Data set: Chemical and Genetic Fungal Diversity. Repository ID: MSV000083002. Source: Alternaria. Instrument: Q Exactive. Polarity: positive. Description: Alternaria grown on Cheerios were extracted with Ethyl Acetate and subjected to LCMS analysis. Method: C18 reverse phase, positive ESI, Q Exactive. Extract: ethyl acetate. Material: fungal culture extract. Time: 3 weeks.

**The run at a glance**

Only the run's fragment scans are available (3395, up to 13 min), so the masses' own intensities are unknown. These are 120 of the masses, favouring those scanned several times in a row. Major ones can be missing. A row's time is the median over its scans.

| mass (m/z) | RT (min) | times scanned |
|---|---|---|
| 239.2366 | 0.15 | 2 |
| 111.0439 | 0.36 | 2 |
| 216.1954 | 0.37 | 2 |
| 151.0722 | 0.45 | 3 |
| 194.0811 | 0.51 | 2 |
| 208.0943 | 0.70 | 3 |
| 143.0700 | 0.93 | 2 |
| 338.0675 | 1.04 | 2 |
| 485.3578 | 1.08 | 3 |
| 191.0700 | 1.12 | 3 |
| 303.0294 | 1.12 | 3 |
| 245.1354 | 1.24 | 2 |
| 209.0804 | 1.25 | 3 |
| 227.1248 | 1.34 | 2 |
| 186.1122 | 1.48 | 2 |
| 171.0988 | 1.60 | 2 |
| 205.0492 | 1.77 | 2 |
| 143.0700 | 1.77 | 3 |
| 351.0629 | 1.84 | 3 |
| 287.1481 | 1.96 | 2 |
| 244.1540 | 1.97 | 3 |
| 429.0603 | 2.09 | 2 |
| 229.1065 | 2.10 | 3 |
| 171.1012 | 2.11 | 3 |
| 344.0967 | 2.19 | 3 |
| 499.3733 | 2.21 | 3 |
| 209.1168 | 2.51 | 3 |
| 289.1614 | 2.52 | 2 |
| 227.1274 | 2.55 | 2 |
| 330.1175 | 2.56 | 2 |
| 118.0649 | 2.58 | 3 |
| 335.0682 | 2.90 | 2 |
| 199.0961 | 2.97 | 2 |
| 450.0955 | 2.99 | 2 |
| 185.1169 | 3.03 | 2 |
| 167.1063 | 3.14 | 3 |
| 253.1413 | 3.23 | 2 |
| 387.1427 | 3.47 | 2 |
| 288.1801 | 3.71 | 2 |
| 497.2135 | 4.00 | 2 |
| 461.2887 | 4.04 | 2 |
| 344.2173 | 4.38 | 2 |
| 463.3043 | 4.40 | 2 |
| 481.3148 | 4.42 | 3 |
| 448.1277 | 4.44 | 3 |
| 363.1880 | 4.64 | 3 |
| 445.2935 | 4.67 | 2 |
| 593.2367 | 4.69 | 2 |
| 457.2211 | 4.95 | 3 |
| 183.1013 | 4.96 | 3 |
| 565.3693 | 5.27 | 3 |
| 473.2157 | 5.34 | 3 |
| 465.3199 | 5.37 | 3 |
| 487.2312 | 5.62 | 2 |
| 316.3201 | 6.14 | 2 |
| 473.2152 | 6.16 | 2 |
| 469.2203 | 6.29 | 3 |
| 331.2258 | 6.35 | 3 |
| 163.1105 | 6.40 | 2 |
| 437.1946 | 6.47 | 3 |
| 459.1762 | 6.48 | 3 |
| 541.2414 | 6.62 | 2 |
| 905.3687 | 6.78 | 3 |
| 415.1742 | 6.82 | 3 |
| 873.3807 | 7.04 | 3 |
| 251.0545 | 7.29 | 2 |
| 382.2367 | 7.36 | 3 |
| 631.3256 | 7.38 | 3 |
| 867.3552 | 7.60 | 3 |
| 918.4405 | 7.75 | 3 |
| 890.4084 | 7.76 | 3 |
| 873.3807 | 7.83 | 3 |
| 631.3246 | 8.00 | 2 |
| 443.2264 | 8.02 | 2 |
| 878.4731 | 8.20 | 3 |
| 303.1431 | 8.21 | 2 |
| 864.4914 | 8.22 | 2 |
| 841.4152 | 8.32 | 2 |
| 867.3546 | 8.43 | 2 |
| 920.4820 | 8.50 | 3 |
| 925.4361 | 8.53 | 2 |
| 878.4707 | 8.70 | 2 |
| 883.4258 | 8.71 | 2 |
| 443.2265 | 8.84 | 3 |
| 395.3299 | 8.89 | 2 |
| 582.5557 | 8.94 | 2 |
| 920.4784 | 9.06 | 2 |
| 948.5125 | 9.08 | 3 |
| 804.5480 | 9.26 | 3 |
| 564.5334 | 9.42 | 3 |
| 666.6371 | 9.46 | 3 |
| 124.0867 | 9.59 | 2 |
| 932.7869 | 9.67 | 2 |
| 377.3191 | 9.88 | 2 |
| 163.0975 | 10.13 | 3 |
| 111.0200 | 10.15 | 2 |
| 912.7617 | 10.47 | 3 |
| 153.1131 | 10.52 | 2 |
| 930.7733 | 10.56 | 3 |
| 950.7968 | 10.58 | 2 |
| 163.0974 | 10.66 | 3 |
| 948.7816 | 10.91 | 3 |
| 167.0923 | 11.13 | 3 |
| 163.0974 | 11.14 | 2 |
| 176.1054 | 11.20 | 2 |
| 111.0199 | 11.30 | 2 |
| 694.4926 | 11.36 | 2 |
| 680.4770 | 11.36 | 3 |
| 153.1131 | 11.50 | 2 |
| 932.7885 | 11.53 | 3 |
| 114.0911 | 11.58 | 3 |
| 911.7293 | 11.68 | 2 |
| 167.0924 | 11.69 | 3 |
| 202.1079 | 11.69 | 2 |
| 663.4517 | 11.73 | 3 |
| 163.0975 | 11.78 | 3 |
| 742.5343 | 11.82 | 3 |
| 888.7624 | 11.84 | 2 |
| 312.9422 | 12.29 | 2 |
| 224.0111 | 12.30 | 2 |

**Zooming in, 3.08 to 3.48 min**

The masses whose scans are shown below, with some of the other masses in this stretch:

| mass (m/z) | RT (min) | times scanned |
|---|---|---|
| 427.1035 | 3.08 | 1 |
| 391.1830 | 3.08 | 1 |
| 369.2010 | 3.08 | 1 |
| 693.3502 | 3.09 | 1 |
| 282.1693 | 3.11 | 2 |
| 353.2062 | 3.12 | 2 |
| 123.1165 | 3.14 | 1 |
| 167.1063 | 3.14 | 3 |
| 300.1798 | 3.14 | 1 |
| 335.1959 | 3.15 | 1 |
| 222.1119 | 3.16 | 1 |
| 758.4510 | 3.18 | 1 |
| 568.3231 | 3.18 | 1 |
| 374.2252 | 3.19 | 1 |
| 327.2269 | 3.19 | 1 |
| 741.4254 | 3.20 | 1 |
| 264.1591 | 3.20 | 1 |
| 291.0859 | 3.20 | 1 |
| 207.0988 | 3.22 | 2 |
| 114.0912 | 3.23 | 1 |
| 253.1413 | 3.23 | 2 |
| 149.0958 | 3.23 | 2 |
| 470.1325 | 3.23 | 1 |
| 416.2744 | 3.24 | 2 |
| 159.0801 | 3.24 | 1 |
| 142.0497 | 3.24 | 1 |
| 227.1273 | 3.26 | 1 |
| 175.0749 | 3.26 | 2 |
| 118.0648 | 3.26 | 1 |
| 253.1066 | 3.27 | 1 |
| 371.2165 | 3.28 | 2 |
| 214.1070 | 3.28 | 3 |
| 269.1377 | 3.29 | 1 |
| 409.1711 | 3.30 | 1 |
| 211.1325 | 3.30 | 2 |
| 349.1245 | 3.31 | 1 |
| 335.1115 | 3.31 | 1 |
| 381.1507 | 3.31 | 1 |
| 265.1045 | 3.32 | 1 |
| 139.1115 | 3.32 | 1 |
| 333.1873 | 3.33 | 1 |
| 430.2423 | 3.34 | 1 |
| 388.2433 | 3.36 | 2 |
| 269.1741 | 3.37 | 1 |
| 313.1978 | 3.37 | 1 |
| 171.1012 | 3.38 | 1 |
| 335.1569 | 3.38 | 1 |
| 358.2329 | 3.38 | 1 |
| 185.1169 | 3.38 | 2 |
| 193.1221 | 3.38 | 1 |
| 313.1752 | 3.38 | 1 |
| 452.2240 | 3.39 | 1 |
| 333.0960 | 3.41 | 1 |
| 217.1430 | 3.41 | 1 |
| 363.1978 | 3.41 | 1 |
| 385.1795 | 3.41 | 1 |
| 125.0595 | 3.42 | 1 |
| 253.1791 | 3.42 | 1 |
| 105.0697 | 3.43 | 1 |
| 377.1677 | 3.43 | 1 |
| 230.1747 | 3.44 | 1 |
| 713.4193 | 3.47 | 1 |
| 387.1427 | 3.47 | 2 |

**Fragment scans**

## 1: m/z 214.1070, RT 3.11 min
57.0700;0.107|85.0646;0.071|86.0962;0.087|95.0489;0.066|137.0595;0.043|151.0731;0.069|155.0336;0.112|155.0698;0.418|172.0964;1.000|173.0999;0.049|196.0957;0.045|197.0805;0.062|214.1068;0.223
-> Composition C10H16NO4+; not identified further. Confidence 1.00.
Fragment ions: m/z 57.0700 C4H9+ | m/z 85.0646 C5H9O+ | m/z 86.0962 C5H12N+ | m/z 95.0489 C6H7O+ | m/z 137.0595 C8H9O2+ | m/z 155.0336 C7H7O4+ | m/z 155.0698 C8H11O3+ | m/z 172.0964 C8H14NO3+ | m/z 196.0957 C10H14NO3+ | m/z 197.0805 C10H13O4+ | m/z 214.1068 precursor

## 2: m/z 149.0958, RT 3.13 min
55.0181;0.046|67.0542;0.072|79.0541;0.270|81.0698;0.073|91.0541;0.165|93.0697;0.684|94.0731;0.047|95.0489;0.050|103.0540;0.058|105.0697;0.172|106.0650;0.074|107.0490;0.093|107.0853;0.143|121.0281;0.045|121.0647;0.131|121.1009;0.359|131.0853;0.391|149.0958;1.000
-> Composition C10H13O+; not identified further. Confidence 1.00.
Fragment ions: m/z 55.0181 C3H3O+ | m/z 67.0542 C5H7+ | m/z 79.0541 C6H7+ | m/z 81.0698 C6H9+ | m/z 91.0541 C7H7+ | m/z 93.0697 C7H9+ | m/z 95.0489 C6H7O+ | m/z 103.0540 C8H7+ | m/z 105.0697 C8H9+ | m/z 107.0490 C7H7O+ | m/z 107.0853 C8H11+ | m/z 121.0647 C8H9O+ | m/z 131.0853 C10H11+ | m/z 149.0958 precursor

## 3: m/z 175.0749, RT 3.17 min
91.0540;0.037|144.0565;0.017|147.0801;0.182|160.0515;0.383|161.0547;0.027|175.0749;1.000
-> Composition C11H11O2+; not identified further. Confidence 1.00.
Chance of each structure for C11H10O2 [M+H]+: 4-Methoxy-1-naphthol, COc1ccc(O)c2ccccc12 0.37 | 8-Methoxynaphthalene-1-ol, COc1cccc2cccc(O)c12 0.06 | 5-methoxynaphthalen-1-ol, COc1cccc2c(O)cccc12 0.06 | none of these 0.51
Fragment ions: m/z 91.0540 C7H7+ | m/z 147.0801 C10H11O+ | m/z 160.0515 C10H8O2+• | m/z 175.0749 precursor

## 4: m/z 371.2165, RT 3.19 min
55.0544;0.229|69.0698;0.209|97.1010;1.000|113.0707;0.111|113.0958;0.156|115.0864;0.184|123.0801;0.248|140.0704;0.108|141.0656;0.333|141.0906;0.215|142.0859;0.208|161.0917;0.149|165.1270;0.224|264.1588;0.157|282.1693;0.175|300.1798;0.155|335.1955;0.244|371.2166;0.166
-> Composition C18H31N2O6+; not identified further. Another ion of the same compound would help confirm this. Confidence 0.90.
Fragment ions: m/z 55.0544 C4H7+ | m/z 69.0698 C5H9+ | m/z 97.1010 C7H13+ | m/z 113.0707 C5H9N2O+ | m/z 113.0958 C7H13O+ | m/z 115.0864 C5H11N2O+ | m/z 123.0801 C8H11O+ | m/z 140.0704 C7H10NO2+ | m/z 141.0656 C6H9N2O2+ | m/z 141.0906 C8H13O2+ | m/z 142.0859 C7H12NO2+ | m/z 161.0917 C6H13N2O3+ | m/z 165.1270 C11H17O+ | m/z 264.1588 C15H22NO3+ | m/z 282.1693 C15H24NO4+ | m/z 300.1798 C15H26NO5+ | m/z 335.1955 C18H27N2O4+ | m/z 371.2166 precursor

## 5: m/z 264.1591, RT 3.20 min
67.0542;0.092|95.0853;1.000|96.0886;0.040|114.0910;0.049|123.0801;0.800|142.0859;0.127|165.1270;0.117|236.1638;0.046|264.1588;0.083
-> Composition C15H22NO3+; not identified further. Confidence 0.99.
Fragment ions: m/z 67.0542 C5H7+ | m/z 95.0853 C7H11+ | m/z 114.0910 C6H12NO+ | m/z 123.0801 C8H11O+ | m/z 142.0859 C7H12NO2+ | m/z 165.1270 C11H17O+ | m/z 236.1638 C14H22NO2+ | m/z 264.1588 precursor

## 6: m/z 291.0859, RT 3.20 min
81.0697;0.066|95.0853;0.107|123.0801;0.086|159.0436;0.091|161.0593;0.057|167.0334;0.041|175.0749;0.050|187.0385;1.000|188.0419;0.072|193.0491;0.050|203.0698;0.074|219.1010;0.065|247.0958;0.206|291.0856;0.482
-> Likely formula C15H14O6 ([M+H]+, ion C15H15O6+). Confidence 0.72.
Fragment ions: m/z 81.0697 C6H9+ | m/z 95.0853 C7H11+ | m/z 123.0801 C8H11O+ | m/z 159.0436 C10H7O2+ | m/z 161.0593 C10H9O2+ | m/z 167.0334 C8H7O4+ | m/z 175.0749 C11H11O2+ | m/z 187.0385 C11H7O3+ | m/z 193.0491 C10H9O4+ | m/z 203.0698 C12H11O3+ | m/z 219.1010 C13H15O3+ | m/z 247.0958 C14H15O4+ | m/z 291.0856 precursor

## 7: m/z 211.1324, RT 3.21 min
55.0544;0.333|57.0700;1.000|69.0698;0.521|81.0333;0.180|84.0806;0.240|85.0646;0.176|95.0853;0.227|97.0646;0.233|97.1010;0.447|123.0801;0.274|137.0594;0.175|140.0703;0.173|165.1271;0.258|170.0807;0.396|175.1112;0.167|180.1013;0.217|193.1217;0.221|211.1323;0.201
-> Formula only (level 4): ion C12H19O3+; adduct uncertain.
Fragment ions: m/z 55.0544 C4H7+ | m/z 57.0700 C4H9+ | m/z 69.0698 C5H9+ | m/z 81.0333 C5H5O+ | m/z 85.0646 C5H9O+ | m/z 95.0853 C7H11+ | m/z 97.0646 C6H9O+ | m/z 97.1010 C7H13+ | m/z 123.0801 C8H11O+ | m/z 137.0594 C8H9O2+ | m/z 165.1271 C11H17O+ | m/z 175.1112 C12H15O+ | m/z 193.1217 C12H17O2+ | m/z 211.1323 precursor

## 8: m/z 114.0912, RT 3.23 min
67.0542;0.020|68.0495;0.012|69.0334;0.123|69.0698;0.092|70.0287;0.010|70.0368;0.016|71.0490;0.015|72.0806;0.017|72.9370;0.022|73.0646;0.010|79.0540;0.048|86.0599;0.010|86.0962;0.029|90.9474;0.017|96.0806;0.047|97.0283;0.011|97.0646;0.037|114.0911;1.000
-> Composition C6H12NO+; not identified further. Confidence 1.00.
Fragment ions: m/z 67.0542 C5H7+ | m/z 68.0495 C4H6N+ | m/z 69.0334 C4H5O+ | m/z 69.0698 C5H9+ | m/z 70.0287 C3H4NO+ | m/z 71.0490 C4H7O+ | m/z 72.0806 C4H10N+ | m/z 73.0646 C4H9O+ | m/z 79.0540 C6H7+ | m/z 86.0599 C4H8NO+ | m/z 86.0962 C5H12N+ | m/z 96.0806 C6H10N+ | m/z 97.0646 C6H9O+ | m/z 114.0911 precursor

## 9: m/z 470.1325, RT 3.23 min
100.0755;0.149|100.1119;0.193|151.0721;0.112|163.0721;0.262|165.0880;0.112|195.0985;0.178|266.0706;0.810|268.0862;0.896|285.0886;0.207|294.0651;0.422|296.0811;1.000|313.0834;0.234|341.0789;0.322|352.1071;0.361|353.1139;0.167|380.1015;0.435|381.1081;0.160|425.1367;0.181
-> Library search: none. No confident formula. By mass alone: 100.1119 C6H14N+, 100.0755 C5H10NO+.

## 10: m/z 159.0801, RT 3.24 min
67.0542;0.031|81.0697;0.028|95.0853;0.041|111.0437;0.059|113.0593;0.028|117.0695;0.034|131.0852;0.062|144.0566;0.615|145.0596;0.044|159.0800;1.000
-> Likely formula C11H10O ([M+H]+, ion C11H11O+). Confidence 0.96.
Chance of each structure for C11H10O [M+H]+: 2-methoxynaphthalene, COc1ccc2ccccc2c1 0.13 | 1-methoxynaphthalene, COc1cccc2ccccc12 0.08 | none of these 0.79
Fragment ions: m/z 67.0542 C5H7+ | m/z 117.0695 C9H9+ | m/z 131.0852 C10H11+ | m/z 144.0566 C10H8O+• | m/z 159.0800 precursor

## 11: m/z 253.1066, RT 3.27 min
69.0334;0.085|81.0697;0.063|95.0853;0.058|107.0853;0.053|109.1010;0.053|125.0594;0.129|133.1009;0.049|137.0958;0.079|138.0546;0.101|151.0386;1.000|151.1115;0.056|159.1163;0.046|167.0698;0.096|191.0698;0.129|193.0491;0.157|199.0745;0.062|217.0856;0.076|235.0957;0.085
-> Likely formula C13H16O5 ([M+H]+, ion C13H17O5+). Confidence 0.93.
Fragment ions: m/z 69.0334 C4H5O+ | m/z 81.0697 C6H9+ | m/z 95.0853 C7H11+ | m/z 107.0853 C8H11+ | m/z 109.1010 C8H13+ | m/z 125.0594 C7H9O2+ | m/z 133.1009 C10H13+ | m/z 137.0958 C9H13O+ | m/z 151.0386 C8H7O3+ | m/z 151.1115 C10H15O+ | m/z 167.0698 C9H11O3+ | m/z 191.0698 C11H11O3+ | m/z 193.0491 C10H9O4+ | m/z 199.0745 C13H11O2+ | m/z 217.0856 C13H13O3+ | m/z 235.0957 C13H15O4+

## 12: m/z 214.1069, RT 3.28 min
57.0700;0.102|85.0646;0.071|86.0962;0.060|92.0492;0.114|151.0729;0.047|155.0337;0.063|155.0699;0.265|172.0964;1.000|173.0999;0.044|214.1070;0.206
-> Composition C10H16NO4+; not identified further. Confidence 1.00.
Fragment ions: m/z 57.0700 C4H9+ | m/z 85.0646 C5H9O+ | m/z 86.0962 C5H12N+ | m/z 92.0492 C6H6N+ | m/z 155.0337 C7H7O4+ | m/z 155.0699 C8H11O3+ | m/z 172.0964 C8H14NO3+ | m/z 214.1070 precursor

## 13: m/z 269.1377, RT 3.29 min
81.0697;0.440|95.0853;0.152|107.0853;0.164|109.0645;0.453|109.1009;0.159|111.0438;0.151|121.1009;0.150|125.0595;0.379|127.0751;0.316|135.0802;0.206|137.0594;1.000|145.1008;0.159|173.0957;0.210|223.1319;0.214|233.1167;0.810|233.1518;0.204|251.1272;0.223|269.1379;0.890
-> Composition C14H21O5+; not identified further. Confidence 1.00.
Fragment ions: m/z 81.0697 C6H9+ | m/z 95.0853 C7H11+ | m/z 107.0853 C8H11+ | m/z 109.0645 C7H9O+ | m/z 109.1009 C8H13+ | m/z 111.0438 C6H7O2+ | m/z 125.0595 C7H9O2+ | m/z 127.0751 C7H11O2+ | m/z 135.0802 C9H11O+ | m/z 137.0594 C8H9O2+ | m/z 145.1008 C11H13+ | m/z 173.0957 C12H13O+ | m/z 223.1319 C13H19O3+ | m/z 233.1167 C14H17O3+ | m/z 251.1272 C14H19O4+ | m/z 269.1379 precursor

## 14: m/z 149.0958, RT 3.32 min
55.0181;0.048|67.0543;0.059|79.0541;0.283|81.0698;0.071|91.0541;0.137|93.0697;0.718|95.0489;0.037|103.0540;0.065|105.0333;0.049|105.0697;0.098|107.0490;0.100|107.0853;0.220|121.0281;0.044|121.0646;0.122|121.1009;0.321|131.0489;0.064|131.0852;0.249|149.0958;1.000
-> Composition C10H13O+; not identified further. Confidence 1.00.
Fragment ions: m/z 55.0181 C3H3O+ | m/z 67.0543 C5H7+ | m/z 79.0541 C6H7+ | m/z 81.0698 C6H9+ | m/z 91.0541 C7H7+ | m/z 93.0697 C7H9+ | m/z 95.0489 C6H7O+ | m/z 103.0540 C8H7+ | m/z 105.0333 C7H5O+ | m/z 105.0697 C8H9+ | m/z 107.0490 C7H7O+ | m/z 107.0853 C8H11+ | m/z 121.0646 C8H9O+ | m/z 131.0852 C10H11+ | m/z 149.0958 precursor

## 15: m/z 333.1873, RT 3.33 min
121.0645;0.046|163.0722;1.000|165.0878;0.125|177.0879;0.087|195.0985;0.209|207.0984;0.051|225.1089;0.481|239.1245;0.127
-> Likely formula C12H24N6O5 ([M+H]+, ion C12H25N6O5+). Confidence 0.98.
Chance of each structure for C12H24N6O5 [M+H]+: COCN(COC)c1nc(NCO)nc(N(COC)COC)n1 0.47 | COCNc1nc(N(CO)COC)nc(N(COC)COC)n1 0.30 | none of these 0.23
Fragment ions: m/z 121.0645 C8H9O+ | m/z 163.0722 C6H7N6+ | m/z 165.0878 C6H9N6+ | m/z 177.0879 C7H9N6+ | m/z 239.1245 C9H15N6O2+

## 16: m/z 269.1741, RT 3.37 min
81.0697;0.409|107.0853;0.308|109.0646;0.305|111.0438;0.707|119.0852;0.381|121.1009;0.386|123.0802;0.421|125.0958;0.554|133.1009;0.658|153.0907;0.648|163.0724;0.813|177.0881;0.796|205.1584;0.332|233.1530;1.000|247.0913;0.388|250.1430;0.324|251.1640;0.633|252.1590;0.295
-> Likely formula C15H24O4 ([M+H]+, ion C15H25O4+). Confidence 0.94.
Fragment ions: m/z 81.0697 C6H9+ | m/z 107.0853 C8H11+ | m/z 109.0646 C7H9O+ | m/z 111.0438 C6H7O2+ | m/z 119.0852 C9H11+ | m/z 123.0802 C8H11O+ | m/z 125.0958 C8H13O+ | m/z 133.1009 C10H13+ | m/z 153.0907 C9H13O2+ | m/z 205.1584 C14H21O+ | m/z 233.1530 C15H21O2+ | m/z 251.1640 C15H23O3+

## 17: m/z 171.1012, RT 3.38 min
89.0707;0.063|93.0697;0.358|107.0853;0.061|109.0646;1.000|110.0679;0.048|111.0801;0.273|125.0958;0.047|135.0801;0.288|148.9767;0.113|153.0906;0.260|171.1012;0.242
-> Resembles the [M+H]+ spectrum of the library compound (CC=CC(CC(=O)O)CC(=O)O, m/z 173.0808); the precursor differs by +CH2 -O. Ion C9H15O3+, neutral C9H14O3. Treat the relationship as a lead only.
Fragment ions: m/z 93.0697 C7H9+ | m/z 107.0853 C8H11+ | m/z 109.0646 C7H9O+ | m/z 111.0801 C7H11O+ | m/z 125.0958 C8H13O+ | m/z 135.0801 C9H11O+ | m/z 153.0906 C9H13O2+ | m/z 171.1012 precursor

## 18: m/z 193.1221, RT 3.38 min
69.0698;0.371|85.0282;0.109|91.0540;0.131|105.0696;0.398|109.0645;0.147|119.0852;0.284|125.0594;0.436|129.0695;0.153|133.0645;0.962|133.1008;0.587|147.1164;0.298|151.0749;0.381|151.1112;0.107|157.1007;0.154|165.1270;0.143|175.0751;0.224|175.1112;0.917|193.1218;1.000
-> Composition C12H17O2+; not identified further. Confidence 1.00.
Fragment ions: m/z 69.0698 C5H9+ | m/z 85.0282 C4H5O2+ | m/z 91.0540 C7H7+ | m/z 105.0696 C8H9+ | m/z 109.0645 C7H9O+ | m/z 119.0852 C9H11+ | m/z 125.0594 C7H9O2+ | m/z 129.0695 C10H9+ | m/z 133.0645 C9H9O+ | m/z 133.1008 C10H13+ | m/z 147.1164 C11H15+ | m/z 151.0749 C9H11O2+ | m/z 151.1112 C10H15O+ | m/z 157.1007 C12H13+ | m/z 165.1270 C11H17O+ | m/z 175.1112 C12H15O+ | m/z 193.1218 precursor

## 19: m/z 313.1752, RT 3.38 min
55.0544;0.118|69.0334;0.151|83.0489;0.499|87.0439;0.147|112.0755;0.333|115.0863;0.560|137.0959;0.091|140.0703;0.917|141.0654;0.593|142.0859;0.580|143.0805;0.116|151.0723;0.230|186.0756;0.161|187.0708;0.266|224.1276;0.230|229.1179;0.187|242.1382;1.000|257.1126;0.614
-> Formula only (level 4): ion C15H25N2O5+; adduct uncertain.
Fragment ions: m/z 55.0544 C4H7+ | m/z 69.0334 C4H5O+ | m/z 83.0489 C5H7O+ | m/z 87.0439 C4H7O2+ | m/z 112.0755 C6H10NO+ | m/z 115.0863 C5H11N2O+ | m/z 137.0959 C9H13O+ | m/z 140.0703 C7H10NO2+ | m/z 141.0654 C6H9N2O2+ | m/z 142.0859 C7H12NO2+ | m/z 143.0805 C6H11N2O2+ | m/z 186.0756 C8H12NO4+ | m/z 187.0708 C7H11N2O4+ | m/z 224.1276 C12H18NO3+ | m/z 229.1179 C10H17N2O4+ | m/z 242.1382 C12H20NO4+ | m/z 257.1126 C11H17N2O5+

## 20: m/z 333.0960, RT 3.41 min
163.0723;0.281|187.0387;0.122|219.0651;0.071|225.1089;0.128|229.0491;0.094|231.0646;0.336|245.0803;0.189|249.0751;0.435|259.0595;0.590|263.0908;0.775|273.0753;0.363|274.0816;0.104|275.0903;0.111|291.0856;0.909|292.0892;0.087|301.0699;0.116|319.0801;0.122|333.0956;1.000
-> Composition C17H17O7+; not identified further. Confidence 0.99.
Fragment ions: m/z 187.0387 C11H7O3+ | m/z 219.0651 C12H11O4+ | m/z 229.0491 C13H9O4+ | m/z 231.0646 C13H11O4+ | m/z 245.0803 C14H13O4+ | m/z 249.0751 C13H13O5+ | m/z 259.0595 C14H11O5+ | m/z 263.0908 C14H15O5+ | m/z 273.0753 C15H13O5+ | m/z 275.0903 C15H15O5+ | m/z 291.0856 C15H15O6+ | m/z 301.0699 C16H13O6+ | m/z 319.0801 C16H15O7+ | m/z 333.0956 precursor

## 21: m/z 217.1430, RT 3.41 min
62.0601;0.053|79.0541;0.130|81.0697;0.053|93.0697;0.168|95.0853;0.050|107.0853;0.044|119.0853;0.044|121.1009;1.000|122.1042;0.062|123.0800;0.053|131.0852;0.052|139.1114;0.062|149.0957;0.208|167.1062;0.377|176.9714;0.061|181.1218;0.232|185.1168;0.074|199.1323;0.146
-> Likely formula C11H20O4 ([M+H]+, ion C11H21O4+). Confidence 0.96.
Fragment ions: m/z 79.0541 C6H7+ | m/z 81.0697 C6H9+ | m/z 93.0697 C7H9+ | m/z 95.0853 C7H11+ | m/z 107.0853 C8H11+ | m/z 119.0853 C9H11+ | m/z 123.0800 C8H11O+ | m/z 131.0852 C10H11+ | m/z 139.1114 C9H15O+ | m/z 149.0957 C10H13O+ | m/z 167.1062 C10H15O2+ | m/z 181.1218 C11H17O2+ | m/z 185.1168 C10H17O3+ | m/z 199.1323 C11H19O3+

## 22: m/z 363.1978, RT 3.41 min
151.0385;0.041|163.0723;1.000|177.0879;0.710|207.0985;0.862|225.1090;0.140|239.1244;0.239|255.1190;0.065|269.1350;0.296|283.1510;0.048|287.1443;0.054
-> Likely formula C13H26N6O6 ([M+H]+, ion C13H27N6O6+). Confidence 0.93.
Chance of each structure for C13H26N6O6 [M+H]+: COCN(CO)c1nc(N(CO)COC)nc(N(COC)COC)n1 0.46 | COCN(COC)c1nc(N(CO)CO)nc(N(COC)COC)n1 0.23 | none of these 0.31
Fragment ions: m/z 151.0385 C8H7O3+ | m/z 163.0723 C6H7N6+ | m/z 177.0879 C7H9N6+ | m/z 269.1350 C10H17N6O3+ | m/z 283.1510 C11H19N6O3+

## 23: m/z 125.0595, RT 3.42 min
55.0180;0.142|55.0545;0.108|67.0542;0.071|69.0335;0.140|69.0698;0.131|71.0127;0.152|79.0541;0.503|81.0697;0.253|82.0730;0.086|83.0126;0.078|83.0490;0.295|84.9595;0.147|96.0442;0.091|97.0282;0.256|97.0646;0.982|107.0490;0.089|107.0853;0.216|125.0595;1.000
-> Composition C7H9O2+; not identified further. Confidence 1.00.
Fragment ions: m/z 55.0180 C3H3O+ | m/z 55.0545 C4H7+ | m/z 67.0542 C5H7+ | m/z 69.0335 C4H5O+ | m/z 69.0698 C5H9+ | m/z 71.0127 C3H3O2+ | m/z 79.0541 C6H7+ | m/z 81.0697 C6H9+ | m/z 83.0126 C4H3O2+ | m/z 83.0490 C5H7O+ | m/z 97.0282 C5H5O2+ | m/z 97.0646 C6H9O+ | m/z 107.0490 C7H7O+ | m/z 125.0595 precursor

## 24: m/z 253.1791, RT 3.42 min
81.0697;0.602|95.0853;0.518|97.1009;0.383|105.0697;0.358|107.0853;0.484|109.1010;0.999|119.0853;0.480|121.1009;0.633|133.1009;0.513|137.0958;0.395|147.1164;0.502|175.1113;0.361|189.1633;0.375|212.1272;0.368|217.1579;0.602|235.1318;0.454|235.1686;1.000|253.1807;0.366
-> Likely formula C15H24O3 ([M+H]+, ion C15H25O3+). Confidence 0.92.
Fragment ions: m/z 81.0697 C6H9+ | m/z 95.0853 C7H11+ | m/z 97.1009 C7H13+ | m/z 105.0697 C8H9+ | m/z 107.0853 C8H11+ | m/z 109.1010 C8H13+ | m/z 119.0853 C9H11+ | m/z 133.1009 C10H13+ | m/z 137.0958 C9H13O+ | m/z 147.1164 C11H15+ | m/z 175.1113 C12H15O+ | m/z 189.1633 C14H21+ | m/z 217.1579 C15H21O+ | m/z 235.1686 C15H23O2+ | m/z 253.1807 precursor

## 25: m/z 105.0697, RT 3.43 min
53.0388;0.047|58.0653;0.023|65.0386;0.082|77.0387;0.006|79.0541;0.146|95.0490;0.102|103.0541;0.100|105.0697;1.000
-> Composition C8H9+; not identified further. Confidence 0.97.
Chance of each structure for C8H10O [M+H-H2O]+: 2-Phenylethanol, OCCc1ccccc1 0.15 | 1-Phenylethanol, CC(O)c1ccccc1 0.07 | 4-Ethylphenol, CCc1ccc(O)cc1 0.06 | none of these 0.72
Fragment ions: m/z 53.0388 C4H5+ | m/z 65.0386 C5H5+ | m/z 77.0387 C6H5+ | m/z 79.0541 C6H7+ | m/z 105.0697 precursor

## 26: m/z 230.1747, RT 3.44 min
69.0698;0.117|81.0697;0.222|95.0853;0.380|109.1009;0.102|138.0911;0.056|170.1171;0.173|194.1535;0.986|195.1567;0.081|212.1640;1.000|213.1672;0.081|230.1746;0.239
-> Likely formula C12H23NO3 ([M+H]+, ion C12H24NO3+). Confidence 0.91.
Fragment ions: m/z 69.0698 C5H9+ | m/z 81.0697 C6H9+ | m/z 95.0853 C7H11+ | m/z 109.1009 C8H13+ | m/z 170.1171 C9H16NO2+ | m/z 194.1535 C12H20NO+ | m/z 212.1640 C12H22NO2+ | m/z 230.1746 precursor

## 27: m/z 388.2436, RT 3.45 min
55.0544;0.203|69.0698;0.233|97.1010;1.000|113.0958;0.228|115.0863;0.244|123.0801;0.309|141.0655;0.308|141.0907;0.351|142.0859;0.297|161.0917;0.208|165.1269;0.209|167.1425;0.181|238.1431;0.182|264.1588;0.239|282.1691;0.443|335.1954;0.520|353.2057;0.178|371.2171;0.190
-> Likely formula C18H30N2O6 ([M+NH4]+, ion C18H34N3O6+). Confidence 0.80.
Fragment ions: m/z 55.0544 C4H7+ | m/z 69.0698 C5H9+ | m/z 97.1010 C7H13+ | m/z 113.0958 C7H13O+ | m/z 115.0863 C5H11N2O+ | m/z 123.0801 C8H11O+ | m/z 141.0655 C6H9N2O2+ | m/z 141.0907 C8H13O2+ | m/z 142.0859 C7H12NO2+ | m/z 161.0917 C6H13N2O3+ | m/z 165.1269 C11H17O+ | m/z 167.1425 C11H19O+ | m/z 238.1431 C13H20NO3+ | m/z 264.1588 C15H22NO3+ | m/z 282.1691 C15H24NO4+ | m/z 335.1954 C18H27N2O4+ | m/z 353.2057 C18H29N2O5+ | m/z 371.2171 C18H31N2O6+

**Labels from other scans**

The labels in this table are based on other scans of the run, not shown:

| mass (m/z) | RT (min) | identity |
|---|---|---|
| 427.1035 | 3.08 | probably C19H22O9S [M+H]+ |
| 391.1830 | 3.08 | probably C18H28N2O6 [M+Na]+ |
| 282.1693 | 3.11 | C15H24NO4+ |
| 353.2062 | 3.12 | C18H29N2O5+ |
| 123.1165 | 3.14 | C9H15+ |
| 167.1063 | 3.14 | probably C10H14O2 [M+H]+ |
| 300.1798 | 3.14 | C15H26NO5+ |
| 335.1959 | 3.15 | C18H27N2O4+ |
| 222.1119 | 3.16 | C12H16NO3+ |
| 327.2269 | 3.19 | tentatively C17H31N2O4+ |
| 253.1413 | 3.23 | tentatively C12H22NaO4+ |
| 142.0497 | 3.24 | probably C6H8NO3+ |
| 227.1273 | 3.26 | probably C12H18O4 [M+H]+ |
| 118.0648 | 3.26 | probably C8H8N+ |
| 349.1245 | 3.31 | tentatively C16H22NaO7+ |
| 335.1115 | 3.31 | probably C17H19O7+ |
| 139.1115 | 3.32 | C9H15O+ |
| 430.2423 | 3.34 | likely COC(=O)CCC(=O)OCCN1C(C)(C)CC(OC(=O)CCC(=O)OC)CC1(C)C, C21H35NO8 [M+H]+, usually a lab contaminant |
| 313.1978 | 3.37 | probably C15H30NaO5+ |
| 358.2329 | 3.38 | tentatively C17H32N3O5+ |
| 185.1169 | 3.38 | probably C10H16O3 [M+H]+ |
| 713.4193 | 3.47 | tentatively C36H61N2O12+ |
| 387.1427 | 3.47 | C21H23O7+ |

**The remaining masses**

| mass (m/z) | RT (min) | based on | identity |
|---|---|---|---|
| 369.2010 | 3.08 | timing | probably [M+H]+ of the molecule that gives 391.1830 (C18H28N2O6) |
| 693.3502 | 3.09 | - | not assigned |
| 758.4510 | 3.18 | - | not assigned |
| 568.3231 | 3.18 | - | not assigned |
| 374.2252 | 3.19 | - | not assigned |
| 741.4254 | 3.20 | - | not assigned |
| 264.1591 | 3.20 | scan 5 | C15H22NO3+ |
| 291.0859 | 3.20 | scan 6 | probably C15H14O6 [M+H]+ |
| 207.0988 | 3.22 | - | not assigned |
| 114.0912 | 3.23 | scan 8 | C6H12NO+ |
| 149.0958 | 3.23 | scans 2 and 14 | C10H13O+ |
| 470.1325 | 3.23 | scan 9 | not assigned |
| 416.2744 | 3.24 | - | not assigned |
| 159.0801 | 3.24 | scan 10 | probably C11H10O [M+H]+ |
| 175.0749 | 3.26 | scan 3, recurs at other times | C11H11O2+ (perhaps background, or a peak's tail) |
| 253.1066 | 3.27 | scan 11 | probably C13H16O5 [M+H]+ |
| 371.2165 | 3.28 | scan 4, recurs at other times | probably C18H31N2O6+ (perhaps background, or a peak's tail) |
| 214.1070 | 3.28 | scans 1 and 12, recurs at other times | C10H16NO4+ (perhaps background, or a peak's tail) |
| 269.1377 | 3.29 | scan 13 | C14H21O5+ |
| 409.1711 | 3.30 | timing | probably [M+K]+ of the molecule that gives 388.2433 (C18H30N2O6) |
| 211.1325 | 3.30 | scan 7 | C12H19O3+ |
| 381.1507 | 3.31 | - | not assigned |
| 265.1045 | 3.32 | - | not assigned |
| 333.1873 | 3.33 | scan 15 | probably C12H24N6O5 [M+H]+ |
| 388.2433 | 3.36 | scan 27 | probably C18H30N2O6 [M+NH4]+ |
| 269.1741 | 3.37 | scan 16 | probably C15H24O4 [M+H]+ |
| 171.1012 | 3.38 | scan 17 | probably C9H14O3 [M+H]+ |
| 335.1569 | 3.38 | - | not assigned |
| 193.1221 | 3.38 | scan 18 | C12H17O2+ |
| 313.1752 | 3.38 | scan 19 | C15H25N2O5+ |
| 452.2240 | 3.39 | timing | probably [M+Na]+ of the molecule that gives 430.2423 (C21H35NO8), usually a lab contaminant |
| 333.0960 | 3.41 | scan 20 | C17H17O7+ |
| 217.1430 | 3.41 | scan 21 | probably C11H20O4 [M+H]+ |
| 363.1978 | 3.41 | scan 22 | probably C13H26N6O6 [M+H]+ |
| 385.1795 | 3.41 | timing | probably [M+Na]+ of the molecule that gives 363.1978 (C13H26N6O6) |
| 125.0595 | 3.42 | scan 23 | C7H9O2+ |
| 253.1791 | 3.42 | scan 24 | probably C15H24O3 [M+H]+ |
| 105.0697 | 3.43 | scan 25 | C8H9+ |
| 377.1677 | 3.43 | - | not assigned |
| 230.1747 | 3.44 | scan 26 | probably C12H23NO3 [M+H]+ |

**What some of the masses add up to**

- At 3.08 min, 2 masses probably come from one molecule, C18H28N2O6: 391.1830 [M+Na]+ and 369.2010 [M+H]+.
- At 3.34 min, 2 masses probably come from one molecule, likely COC(=O)CCC(=O)OCCN1C(C)(C)CC(OC(=O)CCC(=O)OC)CC1(C)C (C21H35NO8), usually a lab contaminant: 430.2423 [M+H]+ and 452.2240 [M+Na]+.
- At 3.36 min, 2 masses probably come from one molecule, C18H30N2O6: 388.2433 [M+NH4]+ and 409.1711 [M+K]+.
- At 3.41 min, 2 masses probably come from one molecule, C13H26N6O6: 363.1978 [M+H]+ and 385.1795 [M+Na]+.